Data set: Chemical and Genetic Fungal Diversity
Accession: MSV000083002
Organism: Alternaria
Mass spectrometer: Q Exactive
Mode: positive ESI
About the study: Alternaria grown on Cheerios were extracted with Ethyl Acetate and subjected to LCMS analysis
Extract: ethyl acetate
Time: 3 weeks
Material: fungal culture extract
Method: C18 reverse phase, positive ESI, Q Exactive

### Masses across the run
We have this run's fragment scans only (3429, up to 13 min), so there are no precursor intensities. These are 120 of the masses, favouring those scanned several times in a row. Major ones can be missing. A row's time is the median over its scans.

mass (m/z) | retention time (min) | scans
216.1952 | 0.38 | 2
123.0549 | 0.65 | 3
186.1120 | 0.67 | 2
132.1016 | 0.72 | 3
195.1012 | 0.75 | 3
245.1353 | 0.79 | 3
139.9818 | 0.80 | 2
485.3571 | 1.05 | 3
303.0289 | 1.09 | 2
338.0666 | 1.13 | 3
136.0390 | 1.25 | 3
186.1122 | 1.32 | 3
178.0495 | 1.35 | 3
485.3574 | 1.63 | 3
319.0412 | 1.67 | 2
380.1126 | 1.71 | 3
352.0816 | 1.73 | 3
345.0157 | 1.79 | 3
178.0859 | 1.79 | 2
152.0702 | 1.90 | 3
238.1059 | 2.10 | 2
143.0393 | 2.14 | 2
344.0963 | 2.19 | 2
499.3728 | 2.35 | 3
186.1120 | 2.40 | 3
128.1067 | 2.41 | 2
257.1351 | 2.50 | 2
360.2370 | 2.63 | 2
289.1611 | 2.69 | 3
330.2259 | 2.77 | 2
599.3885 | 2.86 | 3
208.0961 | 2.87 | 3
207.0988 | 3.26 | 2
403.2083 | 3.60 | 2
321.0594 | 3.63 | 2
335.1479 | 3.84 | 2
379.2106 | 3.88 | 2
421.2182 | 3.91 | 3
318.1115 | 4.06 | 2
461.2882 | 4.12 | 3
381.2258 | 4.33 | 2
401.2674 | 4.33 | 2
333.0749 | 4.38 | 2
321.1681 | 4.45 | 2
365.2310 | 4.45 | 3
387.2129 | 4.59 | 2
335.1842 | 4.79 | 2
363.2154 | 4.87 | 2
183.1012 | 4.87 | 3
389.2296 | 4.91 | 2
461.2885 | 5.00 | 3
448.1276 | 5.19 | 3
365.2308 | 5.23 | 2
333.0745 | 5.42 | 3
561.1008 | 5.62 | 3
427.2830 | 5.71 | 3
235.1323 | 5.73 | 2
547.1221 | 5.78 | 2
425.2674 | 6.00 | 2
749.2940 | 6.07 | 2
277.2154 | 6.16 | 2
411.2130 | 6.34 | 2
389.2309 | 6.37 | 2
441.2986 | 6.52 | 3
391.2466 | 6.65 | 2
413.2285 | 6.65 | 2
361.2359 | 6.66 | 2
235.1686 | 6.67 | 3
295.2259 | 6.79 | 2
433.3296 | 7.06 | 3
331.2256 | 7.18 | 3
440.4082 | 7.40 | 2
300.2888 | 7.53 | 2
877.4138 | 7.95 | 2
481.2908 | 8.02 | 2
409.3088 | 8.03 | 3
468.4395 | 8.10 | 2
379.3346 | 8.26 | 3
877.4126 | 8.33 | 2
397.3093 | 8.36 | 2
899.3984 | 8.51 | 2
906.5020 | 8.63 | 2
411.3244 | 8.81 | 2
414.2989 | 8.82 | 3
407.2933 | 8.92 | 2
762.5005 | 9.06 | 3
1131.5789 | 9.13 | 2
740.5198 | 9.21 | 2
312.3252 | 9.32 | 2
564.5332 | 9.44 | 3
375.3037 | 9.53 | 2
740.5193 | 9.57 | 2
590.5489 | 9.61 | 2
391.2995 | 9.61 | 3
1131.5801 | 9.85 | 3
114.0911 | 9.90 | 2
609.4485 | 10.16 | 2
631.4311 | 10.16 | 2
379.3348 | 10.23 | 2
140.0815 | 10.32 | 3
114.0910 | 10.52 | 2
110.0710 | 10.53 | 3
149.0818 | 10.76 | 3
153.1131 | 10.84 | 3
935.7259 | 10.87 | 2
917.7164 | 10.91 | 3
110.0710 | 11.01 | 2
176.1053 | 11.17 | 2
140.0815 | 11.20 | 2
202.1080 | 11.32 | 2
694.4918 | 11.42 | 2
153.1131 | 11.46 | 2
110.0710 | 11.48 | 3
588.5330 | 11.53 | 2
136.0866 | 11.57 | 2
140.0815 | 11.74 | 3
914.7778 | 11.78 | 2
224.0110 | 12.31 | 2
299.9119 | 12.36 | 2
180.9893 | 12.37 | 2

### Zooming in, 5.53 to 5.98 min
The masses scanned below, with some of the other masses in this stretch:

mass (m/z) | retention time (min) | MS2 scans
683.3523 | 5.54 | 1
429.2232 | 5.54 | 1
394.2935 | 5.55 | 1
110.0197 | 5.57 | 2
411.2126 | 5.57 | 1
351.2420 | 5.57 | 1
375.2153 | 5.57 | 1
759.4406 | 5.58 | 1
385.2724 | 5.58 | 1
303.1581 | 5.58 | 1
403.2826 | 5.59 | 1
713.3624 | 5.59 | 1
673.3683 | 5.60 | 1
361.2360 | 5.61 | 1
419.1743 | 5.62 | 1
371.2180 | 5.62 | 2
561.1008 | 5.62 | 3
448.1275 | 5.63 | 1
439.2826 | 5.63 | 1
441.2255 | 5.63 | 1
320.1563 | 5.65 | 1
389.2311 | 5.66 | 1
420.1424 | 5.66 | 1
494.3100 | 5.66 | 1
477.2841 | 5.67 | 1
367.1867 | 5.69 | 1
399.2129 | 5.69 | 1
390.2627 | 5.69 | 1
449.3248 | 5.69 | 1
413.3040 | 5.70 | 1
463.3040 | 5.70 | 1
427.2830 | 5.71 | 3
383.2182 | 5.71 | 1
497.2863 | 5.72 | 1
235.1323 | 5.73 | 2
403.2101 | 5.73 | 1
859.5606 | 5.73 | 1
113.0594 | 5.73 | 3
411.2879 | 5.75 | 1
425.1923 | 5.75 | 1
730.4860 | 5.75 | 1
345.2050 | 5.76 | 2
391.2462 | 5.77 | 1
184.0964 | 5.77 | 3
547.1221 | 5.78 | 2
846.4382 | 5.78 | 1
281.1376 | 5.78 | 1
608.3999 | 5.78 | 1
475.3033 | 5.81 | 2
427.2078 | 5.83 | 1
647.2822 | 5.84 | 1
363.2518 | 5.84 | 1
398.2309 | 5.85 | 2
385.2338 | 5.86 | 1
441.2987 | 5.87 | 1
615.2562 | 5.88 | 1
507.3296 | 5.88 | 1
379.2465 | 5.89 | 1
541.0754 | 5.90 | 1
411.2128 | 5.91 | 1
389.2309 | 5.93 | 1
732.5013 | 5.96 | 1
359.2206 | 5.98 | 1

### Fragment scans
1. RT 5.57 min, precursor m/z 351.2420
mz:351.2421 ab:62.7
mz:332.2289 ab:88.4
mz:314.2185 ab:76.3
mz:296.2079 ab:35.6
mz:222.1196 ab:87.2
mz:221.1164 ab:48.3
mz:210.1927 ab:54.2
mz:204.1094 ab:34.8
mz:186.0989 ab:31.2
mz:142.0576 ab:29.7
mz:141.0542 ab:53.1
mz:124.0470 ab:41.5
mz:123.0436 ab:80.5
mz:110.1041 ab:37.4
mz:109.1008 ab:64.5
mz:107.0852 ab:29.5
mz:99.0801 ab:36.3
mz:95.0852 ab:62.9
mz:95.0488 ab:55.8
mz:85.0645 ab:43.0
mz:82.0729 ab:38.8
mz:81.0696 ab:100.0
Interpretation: Small ions: 141.0542 C7H9O3+, 123.0436 C7H7O2+, 109.1008 C8H13+, 107.0852 C8H11+, 99.0801 C6H11O+, 95.0852 C7H11+, 95.0488 C6H7O+, 85.0645 C5H9O+, 81.0696 C6H9+.

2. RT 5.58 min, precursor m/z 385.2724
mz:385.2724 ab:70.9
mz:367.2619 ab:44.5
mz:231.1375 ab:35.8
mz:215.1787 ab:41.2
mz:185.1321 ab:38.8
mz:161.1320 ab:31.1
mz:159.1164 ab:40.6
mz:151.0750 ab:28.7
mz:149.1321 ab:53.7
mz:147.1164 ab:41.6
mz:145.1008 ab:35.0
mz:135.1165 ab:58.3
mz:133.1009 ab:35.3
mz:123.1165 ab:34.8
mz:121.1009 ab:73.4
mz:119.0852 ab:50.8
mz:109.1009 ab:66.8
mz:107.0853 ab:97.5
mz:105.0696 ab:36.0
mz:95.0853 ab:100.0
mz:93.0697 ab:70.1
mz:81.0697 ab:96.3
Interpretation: Composition C25H37O3+; not identified further. Class: Prenol lipids.
Fragment ions: 385.2724 = C25H37O3+ precursor; 367.2619 = C25H35O2+ (loss of H2O); 231.1375 = C15H19O2+ (loss of C10H18O); 215.1787 = C16H23+ (loss of C9H14O3); 185.1321 = C14H17+; 161.1320 = C12H17+; 159.1164 = C12H15+; 151.0750 = C9H11O2+; 149.1321 = C11H17+; 147.1164 = C11H15+; 145.1008 = C11H13+; 135.1165 = C10H15+; 133.1009 = C10H13+; 123.1165 = C9H15+; 121.1009 = C9H13+; 119.0852 = C9H11+; 109.1009 = C8H13+; 107.0853 = C8H11+; 105.0696 = C8H9+; 95.0853 = C7H11+; 93.0697 = C7H9+; 81.0697 = C6H9+

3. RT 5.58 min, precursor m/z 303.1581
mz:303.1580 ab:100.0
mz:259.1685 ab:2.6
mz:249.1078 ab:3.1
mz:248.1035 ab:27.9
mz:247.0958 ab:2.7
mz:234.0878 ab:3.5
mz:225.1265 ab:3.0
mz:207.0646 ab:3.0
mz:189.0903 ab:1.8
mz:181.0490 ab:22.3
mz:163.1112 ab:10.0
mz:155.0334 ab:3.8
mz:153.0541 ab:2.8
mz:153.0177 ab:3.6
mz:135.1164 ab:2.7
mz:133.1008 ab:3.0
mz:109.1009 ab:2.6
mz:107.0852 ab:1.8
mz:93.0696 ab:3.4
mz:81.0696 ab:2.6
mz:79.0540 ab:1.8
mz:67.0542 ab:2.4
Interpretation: Composition C18H23O4+; not identified further.
Fragment ions: 303.1580 = C18H23O4+ precursor; 259.1685 = C17H23O2+ (loss of CO2); 248.1035 = C14H16O4+•; 247.0958 = C14H15O4+ (loss of C4H8); 234.0878 = C13H14O4+•; 225.1265 = C16H17O+ (loss of C2H6O3); 207.0646 = C11H11O4+ (loss of C7H12); 189.0903 = C12H13O2+ (loss of C6H10O2); 181.0490 = C9H9O4+ (loss of C9H14); 163.1112 = C11H15O+ (loss of C7H8O3); 155.0334 = C7H7O4+ (loss of C11H16); 153.0541 = C8H9O3+ (loss of C10H14O); 153.0177 = C7H5O4+ (loss of C11H18); 135.1164 = C10H15+ (loss of C8H8O4); 133.1008 = C10H13+ (loss of C8H10O4); 109.1009 = C8H13+ (loss of C10H10O4); 107.0852 = C8H11+ (loss of C10H12O4); 93.0696 = C7H9+; 81.0696 = C6H9+; 79.0540 = C6H7+; 67.0542 = C5H7+

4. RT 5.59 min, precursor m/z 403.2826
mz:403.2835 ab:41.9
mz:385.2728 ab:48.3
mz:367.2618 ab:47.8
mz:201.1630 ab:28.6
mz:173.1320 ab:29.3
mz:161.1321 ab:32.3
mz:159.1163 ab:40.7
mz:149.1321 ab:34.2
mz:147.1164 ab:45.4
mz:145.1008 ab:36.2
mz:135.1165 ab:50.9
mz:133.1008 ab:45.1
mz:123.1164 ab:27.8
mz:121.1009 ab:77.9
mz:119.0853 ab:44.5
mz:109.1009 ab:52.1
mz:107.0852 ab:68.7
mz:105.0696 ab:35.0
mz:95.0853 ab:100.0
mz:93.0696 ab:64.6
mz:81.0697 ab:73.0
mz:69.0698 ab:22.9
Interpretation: [M+H]+ of C25H38O4; best candidate, uncertain: terpestacin, CC1=CCC2(C)C(=O)C(O)=C(C(C)CO)C2CC=C(C)C(O)CCC(C)=CCC1.
Fragment ions: 403.2835 = C25H39O4+ precursor; 385.2728 = C25H37O3+ (loss of H2O); 367.2618 = C25H35O2+ (loss of 2 H2O); 201.1630 = C15H21+; 173.1320 = C13H17+; 161.1321 = C12H17+; 159.1163 = C12H15+; 149.1321 = C11H17+; 147.1164 = C11H15+; 145.1008 = C11H13+; 135.1165 = C10H15+; 133.1008 = C10H13+; 123.1164 = C9H15+; 121.1009 = C9H13+; 119.0853 = C9H11+; 109.1009 = C8H13+; 107.0852 = C8H11+; 105.0696 = C8H9+; 95.0853 = C7H11+; 93.0696 = C7H9+; 81.0697 = C6H9+; 69.0698 = C5H9+
Structure candidates for C25H38O4 [M+H]+, most likely first: terpestacin, CC1=CCC2(C)C(=O)C(O)=C(C(C)CO)C2CC=C(C)C(O)CCC(C)=CCC1 (0.51); something else (0.49)

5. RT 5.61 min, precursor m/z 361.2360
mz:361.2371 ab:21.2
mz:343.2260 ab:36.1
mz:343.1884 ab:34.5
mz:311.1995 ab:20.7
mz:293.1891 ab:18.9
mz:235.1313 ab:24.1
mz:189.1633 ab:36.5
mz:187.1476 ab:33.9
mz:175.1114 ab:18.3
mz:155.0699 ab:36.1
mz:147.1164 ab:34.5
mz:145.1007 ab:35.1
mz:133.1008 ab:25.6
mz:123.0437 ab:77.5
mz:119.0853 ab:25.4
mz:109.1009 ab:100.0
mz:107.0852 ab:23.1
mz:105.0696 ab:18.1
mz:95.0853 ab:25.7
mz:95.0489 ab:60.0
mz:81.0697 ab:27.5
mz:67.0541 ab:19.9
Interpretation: Composition C22H33O4+; not identified further. Class: Prenol lipids.
Fragment ions: 361.2371 = C22H33O4+ precursor; 343.2260 = C22H31O3+ (loss of H2O); 311.1995 = C21H27O2+; 293.1891 = C21H25O+; 235.1313 = C14H19O3+ (loss of C8H14O); 189.1633 = C14H21+ (loss of C8H12O4); 187.1476 = C14H19+ (loss of C8H14O4); 175.1114 = C12H15O+ (loss of C10H18O3); 155.0699 = C8H11O3+; 147.1164 = C11H15+; 145.1007 = C11H13+; 133.1008 = C10H13+; 123.0437 = C7H7O2+; 119.0853 = C9H11+; 109.1009 = C8H13+; 107.0852 = C8H11+; 105.0696 = C8H9+; 95.0853 = C7H11+; 95.0489 = C6H7O+; 81.0697 = C6H9+; 67.0541 = C5H7+

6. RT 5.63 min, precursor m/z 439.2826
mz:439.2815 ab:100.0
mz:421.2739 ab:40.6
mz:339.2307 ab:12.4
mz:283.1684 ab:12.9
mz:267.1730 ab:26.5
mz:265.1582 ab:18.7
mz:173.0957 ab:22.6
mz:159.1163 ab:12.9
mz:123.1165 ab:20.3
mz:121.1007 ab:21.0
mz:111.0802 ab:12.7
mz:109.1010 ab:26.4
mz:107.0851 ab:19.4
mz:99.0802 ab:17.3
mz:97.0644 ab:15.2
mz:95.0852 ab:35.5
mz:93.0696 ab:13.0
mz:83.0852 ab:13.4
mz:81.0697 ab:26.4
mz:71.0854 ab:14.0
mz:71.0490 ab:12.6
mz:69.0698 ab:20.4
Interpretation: The ion is best explained as C28H39O4+.
Fragment ions: 439.2815 = C28H39O4+ precursor; 421.2739 = C28H37O3+ (loss of H2O); 339.2307 = C23H31O2+ (loss of C5H8O2); 283.1684 = C19H23O2+ (loss of C9H16O2); 267.1730 = C19H23O+ (loss of C9H16O3); 265.1582 = C19H21O+ (loss of C9H18O3); 173.0957 = C12H13O+; 159.1163 = C12H15+; 123.1165 = C9H15+; 121.1007 = C9H13+; 111.0802 = C7H11O+; 109.1010 = C8H13+; 107.0851 = C8H11+; 99.0802 = C6H11O+; 97.0644 = C6H9O+; 95.0852 = C7H11+; 93.0696 = C7H9+; 83.0852 = C6H11+; 81.0697 = C6H9+; 71.0854 = C5H11+; 71.0490 = C4H7O+; 69.0698 = C5H9+

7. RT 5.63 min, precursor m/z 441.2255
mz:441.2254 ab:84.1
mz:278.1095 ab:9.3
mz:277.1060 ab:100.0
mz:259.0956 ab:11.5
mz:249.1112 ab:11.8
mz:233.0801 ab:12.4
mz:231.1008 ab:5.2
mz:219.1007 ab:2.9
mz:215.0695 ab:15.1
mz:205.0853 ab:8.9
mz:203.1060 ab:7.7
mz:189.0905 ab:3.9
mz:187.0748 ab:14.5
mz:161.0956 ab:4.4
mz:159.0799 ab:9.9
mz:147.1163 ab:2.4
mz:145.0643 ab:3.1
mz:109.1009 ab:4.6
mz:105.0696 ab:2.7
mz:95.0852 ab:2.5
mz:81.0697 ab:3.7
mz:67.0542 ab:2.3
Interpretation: Composition C26H33O6+; not identified further.
Fragment ions: 441.2254 = C26H33O6+ precursor; 277.1060 = C15H17O5+ (loss of C11H16O); 259.0956 = C15H15O4+ (loss of C11H18O2); 249.1112 = C14H17O4+ (loss of C12H16O2); 233.0801 = C13H13O4+; 231.1008 = C14H15O3+; 215.0695 = C13H11O3+; 205.0853 = C12H13O3+; 203.1060 = C13H15O2+; 187.0748 = C12H11O2+; 161.0956 = C11H13O+; 159.0799 = C11H11O+; 109.1009 = C8H13+

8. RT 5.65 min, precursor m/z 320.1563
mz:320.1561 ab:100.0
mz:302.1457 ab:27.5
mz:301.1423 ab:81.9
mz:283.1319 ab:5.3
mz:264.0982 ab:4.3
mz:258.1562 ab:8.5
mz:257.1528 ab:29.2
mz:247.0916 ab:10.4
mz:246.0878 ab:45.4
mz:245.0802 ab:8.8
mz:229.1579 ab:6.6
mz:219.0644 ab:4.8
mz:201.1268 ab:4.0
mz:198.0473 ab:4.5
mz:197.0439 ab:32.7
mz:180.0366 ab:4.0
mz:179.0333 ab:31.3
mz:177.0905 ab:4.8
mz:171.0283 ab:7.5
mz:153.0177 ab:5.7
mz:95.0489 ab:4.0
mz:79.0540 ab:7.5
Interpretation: Reads as calcium adduct ion (CaC13H30NO3S+).

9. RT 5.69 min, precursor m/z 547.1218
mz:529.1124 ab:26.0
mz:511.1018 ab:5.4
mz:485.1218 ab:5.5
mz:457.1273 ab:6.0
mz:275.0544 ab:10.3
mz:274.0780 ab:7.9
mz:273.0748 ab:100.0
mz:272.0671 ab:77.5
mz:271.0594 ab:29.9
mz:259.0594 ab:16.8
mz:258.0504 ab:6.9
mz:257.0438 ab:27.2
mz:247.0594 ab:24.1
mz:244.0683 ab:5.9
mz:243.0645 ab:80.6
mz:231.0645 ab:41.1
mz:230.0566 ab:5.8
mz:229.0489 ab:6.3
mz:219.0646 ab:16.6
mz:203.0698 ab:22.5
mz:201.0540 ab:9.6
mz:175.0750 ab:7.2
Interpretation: Composition C29H23O11+; not identified further.
Fragment ions: 529.1124 = C29H21O10+ (loss of H2O); 511.1018 = C29H19O9+ (loss of 2 H2O); 485.1218 = C28H21O8+ (loss of CH2O3); 457.1273 = C27H21O7+ (loss of C2H2O4); 275.0544 = C14H11O6+; 273.0748 = C15H13O5+; 272.0671 = C15H12O5+•; 271.0594 = C15H11O5+; 259.0594 = C14H11O5+; 257.0438 = C14H9O5+; 247.0594 = C13H11O5+; 243.0645 = C14H11O4+; 231.0645 = C13H11O4+; 229.0489 = C13H9O4+; 219.0646 = C12H11O4+; 203.0698 = C12H11O3+; 201.0540 = C12H9O3+; 175.0750 = C11H11O2+

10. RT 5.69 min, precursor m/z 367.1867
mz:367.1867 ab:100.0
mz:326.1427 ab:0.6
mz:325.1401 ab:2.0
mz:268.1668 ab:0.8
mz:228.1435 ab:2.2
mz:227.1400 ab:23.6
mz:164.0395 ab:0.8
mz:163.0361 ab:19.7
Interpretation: Ion C21H28NaO4+, likely [M+Na]+ of C21H28O4; structure open.
Fragment ions: 367.1867 = C21H28NaO4+ precursor; 325.1401 = C18H22NaO4+ (loss of C3H6); 227.1400 = C14H20NaO+ (loss of C7H8O3); 163.0361 = C7H8NaO3+
Structure candidates for C21H28O4 [M+Na]+, most likely first: CC1CC(=O)C2=C(O1)OC1(C)CCC3C(C)(C)C=CC(=O)C3(C)C1C2 (0.16); CC1CC2=C(CC3C(C)(CCC4C(C)(C)C=CC(=O)C43C)O2)C(=O)O1 (0.09); CC(C=O)=CCCC(C)C1=CCC2(C)OC3=C(CC12)C(=O)CCC3O (0.05); something else (0.70)

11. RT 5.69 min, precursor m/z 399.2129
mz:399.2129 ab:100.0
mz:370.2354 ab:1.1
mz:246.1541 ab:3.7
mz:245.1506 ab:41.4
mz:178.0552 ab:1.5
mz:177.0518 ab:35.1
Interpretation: Ion C22H32NaO5+, likely [M+Na]+ of C22H32O5; structure open.
Fragment ions: 399.2129 = C22H32NaO5+ precursor; 245.1506 = C14H22NaO2+ (loss of C8H10O3); 177.0518 = C8H10NaO3+

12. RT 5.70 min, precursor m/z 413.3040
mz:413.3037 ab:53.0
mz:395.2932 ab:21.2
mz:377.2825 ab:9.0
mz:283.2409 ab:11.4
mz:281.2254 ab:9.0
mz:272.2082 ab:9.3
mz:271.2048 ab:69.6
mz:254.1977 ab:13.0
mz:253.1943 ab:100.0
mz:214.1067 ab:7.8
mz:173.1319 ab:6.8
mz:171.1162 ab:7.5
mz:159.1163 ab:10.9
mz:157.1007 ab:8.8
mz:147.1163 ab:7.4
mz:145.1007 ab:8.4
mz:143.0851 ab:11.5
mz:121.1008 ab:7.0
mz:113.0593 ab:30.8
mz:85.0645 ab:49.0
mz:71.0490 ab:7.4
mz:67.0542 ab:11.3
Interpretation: Composition C27H41O3+; not identified further. Class: Steroids and steroid derivatives.
Fragment ions: 413.3037 = C27H41O3+ precursor; 395.2932 = C27H39O2+ (loss of H2O); 377.2825 = C27H37O+ (loss of 2 H2O); 283.2409 = C21H31+ (loss of C6H10O3); 281.2254 = C21H29+ (loss of C6H12O3); 271.2048 = C19H27O+ (loss of C8H14O2); 253.1943 = C19H25+ (loss of C8H16O3); 173.1319 = C13H17+; 171.1162 = C13H15+; 159.1163 = C12H15+; 157.1007 = C12H13+; 147.1163 = C11H15+; 145.1007 = C11H13+; 143.0851 = C11H11+; 121.1008 = C9H13+; 113.0593 = C6H9O2+; 85.0645 = C5H9O+; 71.0490 = C4H7O+; 67.0542 = C5H7+

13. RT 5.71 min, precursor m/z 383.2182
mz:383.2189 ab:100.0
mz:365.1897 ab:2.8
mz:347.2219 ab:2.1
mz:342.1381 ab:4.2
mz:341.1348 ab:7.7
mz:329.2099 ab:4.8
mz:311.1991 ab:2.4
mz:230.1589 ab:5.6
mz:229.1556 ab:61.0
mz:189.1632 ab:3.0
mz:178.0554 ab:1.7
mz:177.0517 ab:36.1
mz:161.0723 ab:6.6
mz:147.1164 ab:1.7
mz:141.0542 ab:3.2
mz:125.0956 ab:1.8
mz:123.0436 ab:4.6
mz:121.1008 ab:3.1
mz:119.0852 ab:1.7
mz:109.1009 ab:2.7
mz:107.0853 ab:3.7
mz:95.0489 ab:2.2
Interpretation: Ion C22H32NaO4+, likely [M+Na]+ of C22H32O4; structure open.
Fragment ions: 383.2189 = C22H32NaO4+ precursor; 329.2099 = C21H29O3+ (loss of CH3NaO); 229.1556 = C14H22NaO+ (loss of C8H10O3); 189.1632 = C14H21+ (loss of C8H11NaO4); 177.0517 = C8H10NaO3+; 141.0542 = C7H9O3+; 123.0436 = C7H7O2+; 121.1008 = C9H13+; 109.1009 = C8H13+; 107.0853 = C8H11+

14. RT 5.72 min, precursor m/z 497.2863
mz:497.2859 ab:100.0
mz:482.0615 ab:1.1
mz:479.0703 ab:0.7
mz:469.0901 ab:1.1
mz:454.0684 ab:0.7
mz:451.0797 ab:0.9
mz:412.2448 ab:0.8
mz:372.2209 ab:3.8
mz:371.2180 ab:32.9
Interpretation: Ion C28H42NaO6+, likely [M+Na]+ of C28H42O6; structure open.
Fragment ions: 497.2859 = C28H42NaO6+ precursor; 371.2180 = C21H32NaO4+ (loss of C7H10O2)

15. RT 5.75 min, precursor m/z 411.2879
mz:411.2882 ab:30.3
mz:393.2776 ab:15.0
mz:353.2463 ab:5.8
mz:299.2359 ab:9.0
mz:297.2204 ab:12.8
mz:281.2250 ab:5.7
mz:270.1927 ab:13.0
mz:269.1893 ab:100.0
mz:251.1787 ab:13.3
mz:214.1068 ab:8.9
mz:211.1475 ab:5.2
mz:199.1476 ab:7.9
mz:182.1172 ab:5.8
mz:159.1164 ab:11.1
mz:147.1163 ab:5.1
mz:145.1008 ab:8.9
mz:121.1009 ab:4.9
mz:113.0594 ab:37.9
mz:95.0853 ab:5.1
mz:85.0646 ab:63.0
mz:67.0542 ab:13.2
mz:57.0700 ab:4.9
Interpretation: Composition C27H39O3+; not identified further. Class: Steroids and steroid derivatives.
Fragment ions: 411.2882 = C27H39O3+ precursor; 393.2776 = C27H37O2+ (loss of H2O); 353.2463 = C24H33O2+ (loss of C3H6O); 299.2359 = C21H31O+ (loss of C6H8O2); 297.2204 = C21H29O+ (loss of C6H10O2); 281.2250 = C21H29+ (loss of C6H10O3); 269.1893 = C19H25O+ (loss of C8H14O2); 251.1787 = C19H23+ (loss of C8H16O3); 211.1475 = C16H19+; 199.1476 = C15H19+; 159.1164 = C12H15+; 147.1163 = C11H15+; 145.1008 = C11H13+; 121.1009 = C9H13+; 113.0594 = C6H9O2+; 95.0853 = C7H11+; 85.0646 = C5H9O+; 67.0542 = C5H7+; 57.0700 = C4H9+

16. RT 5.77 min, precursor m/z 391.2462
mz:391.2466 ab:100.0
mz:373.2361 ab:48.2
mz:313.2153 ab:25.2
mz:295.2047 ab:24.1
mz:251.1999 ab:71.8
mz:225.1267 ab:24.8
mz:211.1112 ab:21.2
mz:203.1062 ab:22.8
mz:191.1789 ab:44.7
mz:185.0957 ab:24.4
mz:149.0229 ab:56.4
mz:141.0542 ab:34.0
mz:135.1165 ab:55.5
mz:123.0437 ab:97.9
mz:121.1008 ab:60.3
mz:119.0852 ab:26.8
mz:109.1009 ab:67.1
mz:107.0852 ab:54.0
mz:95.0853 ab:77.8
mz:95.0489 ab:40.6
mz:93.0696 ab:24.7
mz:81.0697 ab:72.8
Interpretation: Composition C23H35O5+; not identified further. Class: Prenol lipids.
Fragment ions: 391.2466 = C23H35O5+ precursor; 373.2361 = C23H33O4+ (loss of H2O); 313.2153 = C21H29O2+ (loss of C2H6O3); 295.2047 = C21H27O+; 251.1999 = C16H27O2+ (loss of C7H8O3); 211.1112 = C15H15O+; 203.1062 = C13H15O2+ (loss of C10H20O3); 191.1789 = C14H23+; 185.0957 = C13H13O+; 149.0229 = C8H5O3+; 141.0542 = C7H9O3+; 135.1165 = C10H15+; 123.0437 = C7H7O2+; 121.1008 = C9H13+; 119.0852 = C9H11+; 109.1009 = C8H13+; 107.0852 = C8H11+; 95.0853 = C7H11+; 95.0489 = C6H7O+; 93.0696 = C7H9+; 81.0697 = C6H9+

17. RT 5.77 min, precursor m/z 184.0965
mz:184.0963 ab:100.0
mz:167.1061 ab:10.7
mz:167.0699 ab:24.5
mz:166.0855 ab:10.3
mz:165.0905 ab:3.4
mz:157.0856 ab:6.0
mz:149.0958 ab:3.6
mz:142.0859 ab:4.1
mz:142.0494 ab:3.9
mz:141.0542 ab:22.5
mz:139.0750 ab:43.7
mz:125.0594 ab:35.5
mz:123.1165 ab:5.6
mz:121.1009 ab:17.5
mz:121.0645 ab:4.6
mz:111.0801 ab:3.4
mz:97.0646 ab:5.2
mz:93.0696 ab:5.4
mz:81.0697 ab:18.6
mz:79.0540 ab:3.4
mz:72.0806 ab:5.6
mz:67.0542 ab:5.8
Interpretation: Ion C9H14NO3+, likely [M+H]+ of C9H13NO3; structure open.
Fragment ions: 184.0963 = C9H14NO3+ precursor; 167.0699 = C9H11O3+ (loss of NH3); 166.0855 = C9H12NO2+ (loss of H2O); 157.0856 = C8H13O3+ (loss of HCN); 142.0859 = C7H12NO2+ (loss of C2H2O); 142.0494 = C6H8NO3+ (loss of C3H6); 141.0542 = C7H9O3+ (loss of C2H5N); 139.0750 = C8H11O2+ (loss of CH3NO); 125.0594 = C7H9O2+ (loss of C2H5NO); 121.0645 = C8H9O+ (loss of CH5NO2); 111.0801 = C7H11O+ (loss of C2H3NO2); 97.0646 = C6H9O+ (loss of C3H5NO2); 93.0696 = C7H9+ (loss of C2H5NO3); 81.0697 = C6H9+ (loss of C3H5NO3); 79.0540 = C6H7+ (loss of C3H7NO3); 72.0806 = C4H10N+ (loss of C5H4O3); 67.0542 = C5H7+ (loss of C4H7NO3)
Structure candidates for C9H13NO3 [M+H]+, most likely first: 3-Aipta, CC(=O)C1=C(O)C(C(C)C)NC1=O (0.20); something else (0.80)

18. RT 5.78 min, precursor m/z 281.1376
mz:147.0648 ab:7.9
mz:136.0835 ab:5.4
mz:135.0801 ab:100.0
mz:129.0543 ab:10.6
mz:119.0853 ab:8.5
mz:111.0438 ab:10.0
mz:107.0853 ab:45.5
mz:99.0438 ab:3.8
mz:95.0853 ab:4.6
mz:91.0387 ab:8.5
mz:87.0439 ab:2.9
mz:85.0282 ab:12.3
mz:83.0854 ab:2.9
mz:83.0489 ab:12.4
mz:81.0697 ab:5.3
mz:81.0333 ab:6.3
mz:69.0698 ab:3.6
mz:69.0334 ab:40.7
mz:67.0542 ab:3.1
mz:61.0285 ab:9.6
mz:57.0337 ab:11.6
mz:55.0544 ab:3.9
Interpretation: Composition C15H21O5+; not identified further.
Fragment ions: 147.0648 = C6H11O4+ (loss of C9H10O); 135.0801 = C9H11O+ (loss of C6H10O4); 129.0543 = C6H9O3+ (loss of C9H12O2); 119.0853 = C9H11+ (loss of C6H10O5); 111.0438 = C6H7O2+ (loss of C9H14O3); 107.0853 = C8H11+ (loss of C7H10O5); 95.0853 = C7H11+ (loss of C8H10O5); 91.0387 = C3H7O3+ (loss of C12H14O2); 85.0282 = C4H5O2+ (loss of C11H16O3); 83.0489 = C5H7O+ (loss of C10H14O4); 81.0697 = C6H9+; 81.0333 = C5H5O+; 69.0334 = C4H5O+; 61.0285 = C2H5O2+; 57.0337 = C3H5O+
Structure candidates for C15H22O6 [M+H-H2O]+, most likely first: Cc1ccc(C2OC(CO)C(O)C(C(O)CO)O2)cc1C (0.27); Cc1ccc(C2OCC(O)C(C(O)C(O)CO)O2)cc1C (0.09); Cc1ccc(C2OCC(O)C(C(O)C(O)CO)O2)c(C)c1 (0.07); something else (0.57)

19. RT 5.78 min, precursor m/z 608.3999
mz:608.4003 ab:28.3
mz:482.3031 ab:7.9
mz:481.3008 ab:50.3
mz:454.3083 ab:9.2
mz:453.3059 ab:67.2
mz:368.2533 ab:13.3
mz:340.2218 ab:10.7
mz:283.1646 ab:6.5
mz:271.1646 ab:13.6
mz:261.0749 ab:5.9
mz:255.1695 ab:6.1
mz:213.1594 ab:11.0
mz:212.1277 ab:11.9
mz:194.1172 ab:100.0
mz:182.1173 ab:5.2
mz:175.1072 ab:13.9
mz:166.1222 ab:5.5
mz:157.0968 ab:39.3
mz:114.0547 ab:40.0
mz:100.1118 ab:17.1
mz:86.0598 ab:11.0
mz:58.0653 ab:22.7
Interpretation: Ion C31H54N5O7+, likely [M+H]+ of C31H53N5O7; structure open.
Fragment ions: 608.4003 = C31H54N5O7+ precursor; 481.3008 = C24H41N4O6+ (loss of C7H13NO); 453.3059 = C23H41N4O5+ (loss of C8H13NO2); 368.2533 = C19H34N3O4+; 340.2218 = C17H30N3O4+; 283.1646 = C14H23N2O4+; 271.1646 = C13H23N2O4+; 261.0749 = C14H13O5+; 255.1695 = C13H23N2O3+; 213.1594 = C11H21N2O2+; 212.1277 = C11H18NO3+; 194.1172 = C11H16NO2+; 182.1173 = C10H16NO2+; 175.1072 = C7H15N2O3+; 166.1222 = C10H16NO+; 157.0968 = C7H13N2O2+; 114.0547 = C5H8NO2+; 100.1118 = C6H14N+; 86.0598 = C4H8NO+; 58.0653 = C3H8N+
Structure candidates for C31H53N5O7 [M+H]+, most likely first: CCC(C)C1NC(=O)C2CCCN2C(=O)C(C(C)CC)OC(=O)CCNC(=O)C(C)N(C)C(=O)C(C(C)CC)N(C)C1=O (0.07); CCC(C)C1N=C(O)C2CCCN2C(=O)C(CC(C)C)OC(=O)CCN=C(O)C(C)N(C)C(=O)C(C(C)CC)N(C)C1=O (0.06); something else (0.87)

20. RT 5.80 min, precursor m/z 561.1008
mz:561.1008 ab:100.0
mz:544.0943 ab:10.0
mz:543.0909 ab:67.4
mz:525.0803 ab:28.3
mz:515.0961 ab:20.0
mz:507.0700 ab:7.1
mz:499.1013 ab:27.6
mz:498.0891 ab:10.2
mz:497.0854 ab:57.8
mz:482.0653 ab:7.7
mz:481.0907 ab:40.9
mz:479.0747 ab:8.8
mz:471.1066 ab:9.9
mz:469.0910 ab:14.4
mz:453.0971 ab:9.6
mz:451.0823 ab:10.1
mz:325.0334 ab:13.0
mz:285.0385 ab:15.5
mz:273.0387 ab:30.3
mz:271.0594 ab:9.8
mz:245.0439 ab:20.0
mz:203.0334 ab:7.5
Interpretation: Composition C29H21O12+; not identified further.
Fragment ions: 561.1008 = C29H21O12+ precursor; 543.0909 = C29H19O11+ (loss of H2O); 525.0803 = C29H17O10+ (loss of 2 H2O); 515.0961 = C28H19O10+ (loss of CH2O2); 507.0700 = C29H15O9+ (loss of 3 H2O); 499.1013 = C28H19O9+ (loss of CH2O3); 497.0854 = C28H17O9+ (loss of CH2O2 + H2O); 481.0907 = C28H17O8+ (loss of CH4O4); 479.0747 = C28H15O8+; 471.1066 = C27H19O8+ (loss of C2H2O4); 469.0910 = C27H17O8+ (loss of C2H4O4); 453.0971 = C27H17O7+ (loss of C2H4O5); 325.0334 = C17H9O7+; 285.0385 = C15H9O6+; 273.0387 = C14H9O6+; 271.0594 = C15H11O5+; 245.0439 = C13H9O5+; 203.0334 = C11H7O4+

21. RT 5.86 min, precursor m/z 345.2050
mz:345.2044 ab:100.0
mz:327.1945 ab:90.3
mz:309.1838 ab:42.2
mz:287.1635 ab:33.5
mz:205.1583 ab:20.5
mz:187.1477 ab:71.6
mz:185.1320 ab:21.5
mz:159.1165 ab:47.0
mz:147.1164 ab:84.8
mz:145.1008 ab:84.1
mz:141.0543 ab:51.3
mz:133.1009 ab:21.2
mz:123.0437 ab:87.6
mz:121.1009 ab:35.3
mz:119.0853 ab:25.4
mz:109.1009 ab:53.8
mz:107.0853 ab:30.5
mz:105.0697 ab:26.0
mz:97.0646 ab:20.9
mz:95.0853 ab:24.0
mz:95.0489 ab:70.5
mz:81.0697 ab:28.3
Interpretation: Comes out with scan 10, and together they fit one molecule, C21H28O4, as [M+Na]+ there and [M+H]+ here. The ion is then C21H29O4+.
Fragment ions: 345.2044 = C21H29O4+ precursor; 327.1945 = C21H27O3+ (loss of H2O); 309.1838 = C21H25O2+ (loss of 2 H2O); 287.1635 = C18H23O3+ (loss of C3H6O); 205.1583 = C14H21O+ (loss of C7H8O3); 187.1477 = C14H19+ (loss of C7H10O4); 185.1320 = C14H17+ (loss of C7H12O4); 159.1165 = C12H15+ (loss of C9H14O4); 147.1164 = C11H15+ (loss of C10H14O4); 145.1008 = C11H13+; 141.0543 = C7H9O3+; 133.1009 = C10H13+; 123.0437 = C7H7O2+; 121.1009 = C9H13+; 119.0853 = C9H11+; 109.1009 = C8H13+; 107.0853 = C8H11+; 105.0697 = C8H9+; 97.0646 = C6H9O+; 95.0853 = C7H11+; 95.0489 = C6H7O+; 81.0697 = C6H9+

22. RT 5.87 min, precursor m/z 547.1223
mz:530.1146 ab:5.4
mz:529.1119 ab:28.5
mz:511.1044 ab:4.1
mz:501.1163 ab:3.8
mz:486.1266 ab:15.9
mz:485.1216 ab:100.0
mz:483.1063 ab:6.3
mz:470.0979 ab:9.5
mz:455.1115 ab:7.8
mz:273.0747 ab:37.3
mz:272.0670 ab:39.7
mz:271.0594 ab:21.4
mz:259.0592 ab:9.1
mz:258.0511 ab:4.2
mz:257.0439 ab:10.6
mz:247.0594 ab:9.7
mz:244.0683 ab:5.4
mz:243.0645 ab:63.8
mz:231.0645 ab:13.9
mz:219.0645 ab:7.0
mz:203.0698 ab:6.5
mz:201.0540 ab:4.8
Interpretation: Best ion formula, uncertain: C29H23O11+.
Fragment ions: 529.1119 = C29H21O10+ (loss of H2O); 485.1216 = C28H21O8+ (loss of CH2O3); 483.1063 = C28H19O8+ (loss of CH2O2 + H2O); 455.1115 = C27H19O7+ (loss of C2H4O4); 273.0747 = C15H13O5+; 272.0670 = C15H12O5+•; 271.0594 = C15H11O5+; 259.0592 = C14H11O5+; 257.0439 = C14H9O5+; 247.0594 = C13H11O5+; 243.0645 = C14H11O4+; 231.0645 = C13H11O4+; 219.0645 = C12H11O4+; 203.0698 = C12H11O3+; 201.0540 = C12H9O3+

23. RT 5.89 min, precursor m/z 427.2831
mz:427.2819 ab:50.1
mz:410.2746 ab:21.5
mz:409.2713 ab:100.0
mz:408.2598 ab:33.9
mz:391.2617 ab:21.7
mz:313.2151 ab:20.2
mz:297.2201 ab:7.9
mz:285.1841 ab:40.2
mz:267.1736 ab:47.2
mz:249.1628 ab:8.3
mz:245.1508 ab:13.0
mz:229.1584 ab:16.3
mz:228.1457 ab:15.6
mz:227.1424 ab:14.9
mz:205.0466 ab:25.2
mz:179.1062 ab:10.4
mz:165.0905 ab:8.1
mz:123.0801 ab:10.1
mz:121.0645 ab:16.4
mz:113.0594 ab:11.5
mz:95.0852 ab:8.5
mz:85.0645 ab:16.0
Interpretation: Composition C27H39O4+; not identified further.
Fragment ions: 427.2819 = C27H39O4+ precursor; 409.2713 = C27H37O3+ (loss of H2O); 391.2617 = C27H35O2+ (loss of 2 H2O); 313.2151 = C21H29O2+ (loss of C6H10O2); 297.2201 = C21H29O+ (loss of C6H10O3); 285.1841 = C19H25O2+ (loss of C8H14O2); 267.1736 = C19H23O+ (loss of C8H16O3); 249.1628 = C19H21+ (loss of C8H18O4); 229.1584 = C16H21O+ (loss of C11H18O3); 227.1424 = C16H19O+; 179.1062 = C11H15O2+; 165.0905 = C10H13O2+; 123.0801 = C8H11O+; 121.0645 = C8H9O+; 113.0594 = C6H9O2+; 95.0852 = C7H11+; 85.0645 = C5H9O+

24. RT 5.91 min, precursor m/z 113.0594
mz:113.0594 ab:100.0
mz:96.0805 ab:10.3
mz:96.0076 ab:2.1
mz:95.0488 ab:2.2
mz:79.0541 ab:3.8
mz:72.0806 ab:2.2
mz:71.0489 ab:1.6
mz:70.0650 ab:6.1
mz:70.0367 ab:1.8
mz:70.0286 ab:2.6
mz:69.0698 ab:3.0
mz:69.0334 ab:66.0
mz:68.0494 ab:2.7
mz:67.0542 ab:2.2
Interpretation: Composition C6H9O2+; not identified further.
Fragment ions: 113.0594 = C6H9O2+ precursor; 69.0698 = C5H9+ (loss of CO2); 69.0334 = C4H5O+ (loss of C2H4O)
Structure candidates for C6H10O3 [M+H-H2O]+, most likely first: (Hydroxyethyl)methacrylate, C=C(C)C(=O)OCCO (0.39); something else (0.61)

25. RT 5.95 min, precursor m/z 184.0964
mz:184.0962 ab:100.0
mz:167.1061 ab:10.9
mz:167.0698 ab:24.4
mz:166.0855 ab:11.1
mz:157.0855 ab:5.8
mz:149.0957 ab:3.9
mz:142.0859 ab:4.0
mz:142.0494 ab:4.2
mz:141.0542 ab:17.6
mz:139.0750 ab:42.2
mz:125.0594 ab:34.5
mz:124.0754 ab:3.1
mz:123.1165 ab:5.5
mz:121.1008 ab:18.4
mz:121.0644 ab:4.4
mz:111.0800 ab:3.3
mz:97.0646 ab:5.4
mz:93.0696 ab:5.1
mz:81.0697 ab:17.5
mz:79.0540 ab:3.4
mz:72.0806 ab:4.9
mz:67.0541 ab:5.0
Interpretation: Ion C9H14NO3+, likely [M+H]+ of C9H13NO3; structure open.
Fragment ions: 184.0962 = C9H14NO3+ precursor; 167.0698 = C9H11O3+ (loss of NH3); 166.0855 = C9H12NO2+ (loss of H2O); 157.0855 = C8H13O3+ (loss of HCN); 142.0859 = C7H12NO2+ (loss of C2H2O); 142.0494 = C6H8NO3+ (loss of C3H6); 141.0542 = C7H9O3+ (loss of C2H5N); 139.0750 = C8H11O2+ (loss of CH3NO); 125.0594 = C7H9O2+ (loss of C2H5NO); 124.0754 = C7H10NO+ (loss of C2H4O2); 121.0644 = C8H9O+ (loss of CH5NO2); 111.0800 = C7H11O+ (loss of C2H3NO2); 97.0646 = C6H9O+ (loss of C3H5NO2); 93.0696 = C7H9+ (loss of C2H5NO3); 81.0697 = C6H9+ (loss of C3H5NO3); 79.0540 = C6H7+ (loss of C3H7NO3); 72.0806 = C4H10N+ (loss of C5H4O3); 67.0541 = C5H7+ (loss of C4H7NO3)
Structure candidates for C9H13NO3 [M+H]+, most likely first: 3-Aipta, CC(=O)C1=C(O)C(C(C)C)NC1=O (0.20); something else (0.80)

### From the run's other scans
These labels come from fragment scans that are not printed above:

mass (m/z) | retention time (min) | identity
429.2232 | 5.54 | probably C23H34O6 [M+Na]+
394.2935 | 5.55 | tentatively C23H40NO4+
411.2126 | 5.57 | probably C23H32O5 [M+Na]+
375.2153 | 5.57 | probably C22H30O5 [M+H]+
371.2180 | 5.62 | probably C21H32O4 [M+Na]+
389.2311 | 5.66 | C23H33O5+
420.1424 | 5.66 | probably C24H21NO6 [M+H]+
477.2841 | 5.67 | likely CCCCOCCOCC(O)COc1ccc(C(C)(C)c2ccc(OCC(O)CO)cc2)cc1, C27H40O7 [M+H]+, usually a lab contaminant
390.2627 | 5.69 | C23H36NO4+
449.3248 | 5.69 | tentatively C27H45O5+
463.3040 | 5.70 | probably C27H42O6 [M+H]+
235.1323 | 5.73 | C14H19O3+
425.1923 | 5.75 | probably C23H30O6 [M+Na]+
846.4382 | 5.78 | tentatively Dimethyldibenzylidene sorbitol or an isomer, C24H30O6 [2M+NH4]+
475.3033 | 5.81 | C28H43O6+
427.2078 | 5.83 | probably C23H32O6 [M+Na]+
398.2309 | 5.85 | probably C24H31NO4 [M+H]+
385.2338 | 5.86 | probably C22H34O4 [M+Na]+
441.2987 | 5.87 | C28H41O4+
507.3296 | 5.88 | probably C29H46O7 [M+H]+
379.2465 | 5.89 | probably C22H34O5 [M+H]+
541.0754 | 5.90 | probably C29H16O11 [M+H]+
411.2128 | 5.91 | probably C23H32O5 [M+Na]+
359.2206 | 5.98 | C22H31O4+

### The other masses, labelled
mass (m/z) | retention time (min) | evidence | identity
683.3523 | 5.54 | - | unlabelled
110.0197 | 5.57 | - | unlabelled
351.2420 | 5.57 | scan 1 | unlabelled
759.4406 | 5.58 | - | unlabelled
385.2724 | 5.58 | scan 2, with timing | probably [M+H-H2O]+ of the molecule that gives 403.2826 (tentatively terpestacin)
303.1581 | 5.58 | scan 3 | C18H23O4+
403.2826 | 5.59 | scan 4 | tentatively terpestacin, C25H38O4 [M+H]+
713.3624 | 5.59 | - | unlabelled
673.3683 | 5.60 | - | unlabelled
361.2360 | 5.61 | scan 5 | C22H33O4+
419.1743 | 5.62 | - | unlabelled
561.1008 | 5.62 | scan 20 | C29H21O12+
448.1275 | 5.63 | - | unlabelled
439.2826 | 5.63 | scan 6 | C28H39O4+
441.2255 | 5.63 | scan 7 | C26H33O6+
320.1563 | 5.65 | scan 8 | probably a calcium adduct ion
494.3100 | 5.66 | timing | probably [M+NH4]+ of the molecule that gives 477.2841 (C27H40O7), usually a lab contaminant
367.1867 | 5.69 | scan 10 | probably C21H28O4 [M+Na]+
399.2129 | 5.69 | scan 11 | probably C22H32O5 [M+Na]+
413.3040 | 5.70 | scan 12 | C27H41O3+
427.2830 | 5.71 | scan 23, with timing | probably [M+H-2H2O]+ of the molecule that gives 463.3040 (C27H42O6)
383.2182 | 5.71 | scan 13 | probably C22H32O4 [M+Na]+
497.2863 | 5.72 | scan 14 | probably C28H42O6 [M+Na]+
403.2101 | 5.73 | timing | probably [M+H]+ of the molecule that gives 425.1923 (C23H30O6)
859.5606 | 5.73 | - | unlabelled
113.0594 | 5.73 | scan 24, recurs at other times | C6H9O2+ (perhaps background, or a peak's tail)
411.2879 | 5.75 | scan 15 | C27H39O3+
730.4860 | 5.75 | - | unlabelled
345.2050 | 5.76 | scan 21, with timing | probably [M+H]+ of the molecule that gives 367.1867 (C21H28O4)
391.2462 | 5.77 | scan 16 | C23H35O5+
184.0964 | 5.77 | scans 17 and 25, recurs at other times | probably C9H13NO3 [M+H]+ (perhaps background, or a peak's tail)
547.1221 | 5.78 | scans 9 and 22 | C29H23O11+
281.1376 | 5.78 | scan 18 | C15H21O5+
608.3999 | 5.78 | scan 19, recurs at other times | probably C31H53N5O7 [M+H]+ (perhaps background, or a peak's tail)
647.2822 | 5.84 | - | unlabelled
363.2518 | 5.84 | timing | probably [M+H]+ of the molecule that gives 385.2338 (C22H34O4)
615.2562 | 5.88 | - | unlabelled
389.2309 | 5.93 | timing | probably [M+H]+ of the molecule that gives 411.2128 (C23H32O5)
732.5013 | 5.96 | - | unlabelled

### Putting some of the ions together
- At 5.59 min, 2 masses probably come from one molecule, tentatively terpestacin (C25H38O4): 403.2826 [M+H]+ and 385.2724 [M+H-H2O]+.
- At 5.67 min, 2 masses probably come from one molecule, likely CCCCOCCOCC(O)COc1ccc(C(C)(C)c2ccc(OCC(O)CO)cc2)cc1 (C27H40O7), usually a lab contaminant: 477.2841 [M+H]+ and 494.3100 [M+NH4]+.
- At 5.69 min, 2 masses probably come from one molecule, C21H28O4: 367.1867 [M+Na]+ and 345.2050 [M+H]+.
- At 5.70 min, 2 masses probably come from one molecule, C27H42O6: 463.3040 [M+H]+ and 427.2830 [M+H-2H2O]+.
- At 5.75 min, 2 masses probably come from one molecule, C23H30O6: 425.1923 [M+Na]+ and 403.2101 [M+H]+.
- At 5.86 min, 2 masses probably come from one molecule, C22H34O4: 385.2338 [M+Na]+ and 363.2518 [M+H]+.
- At 5.91 min, 2 masses probably come from one molecule, C23H32O5: 411.2128 [M+Na]+ and 389.2309 [M+H]+.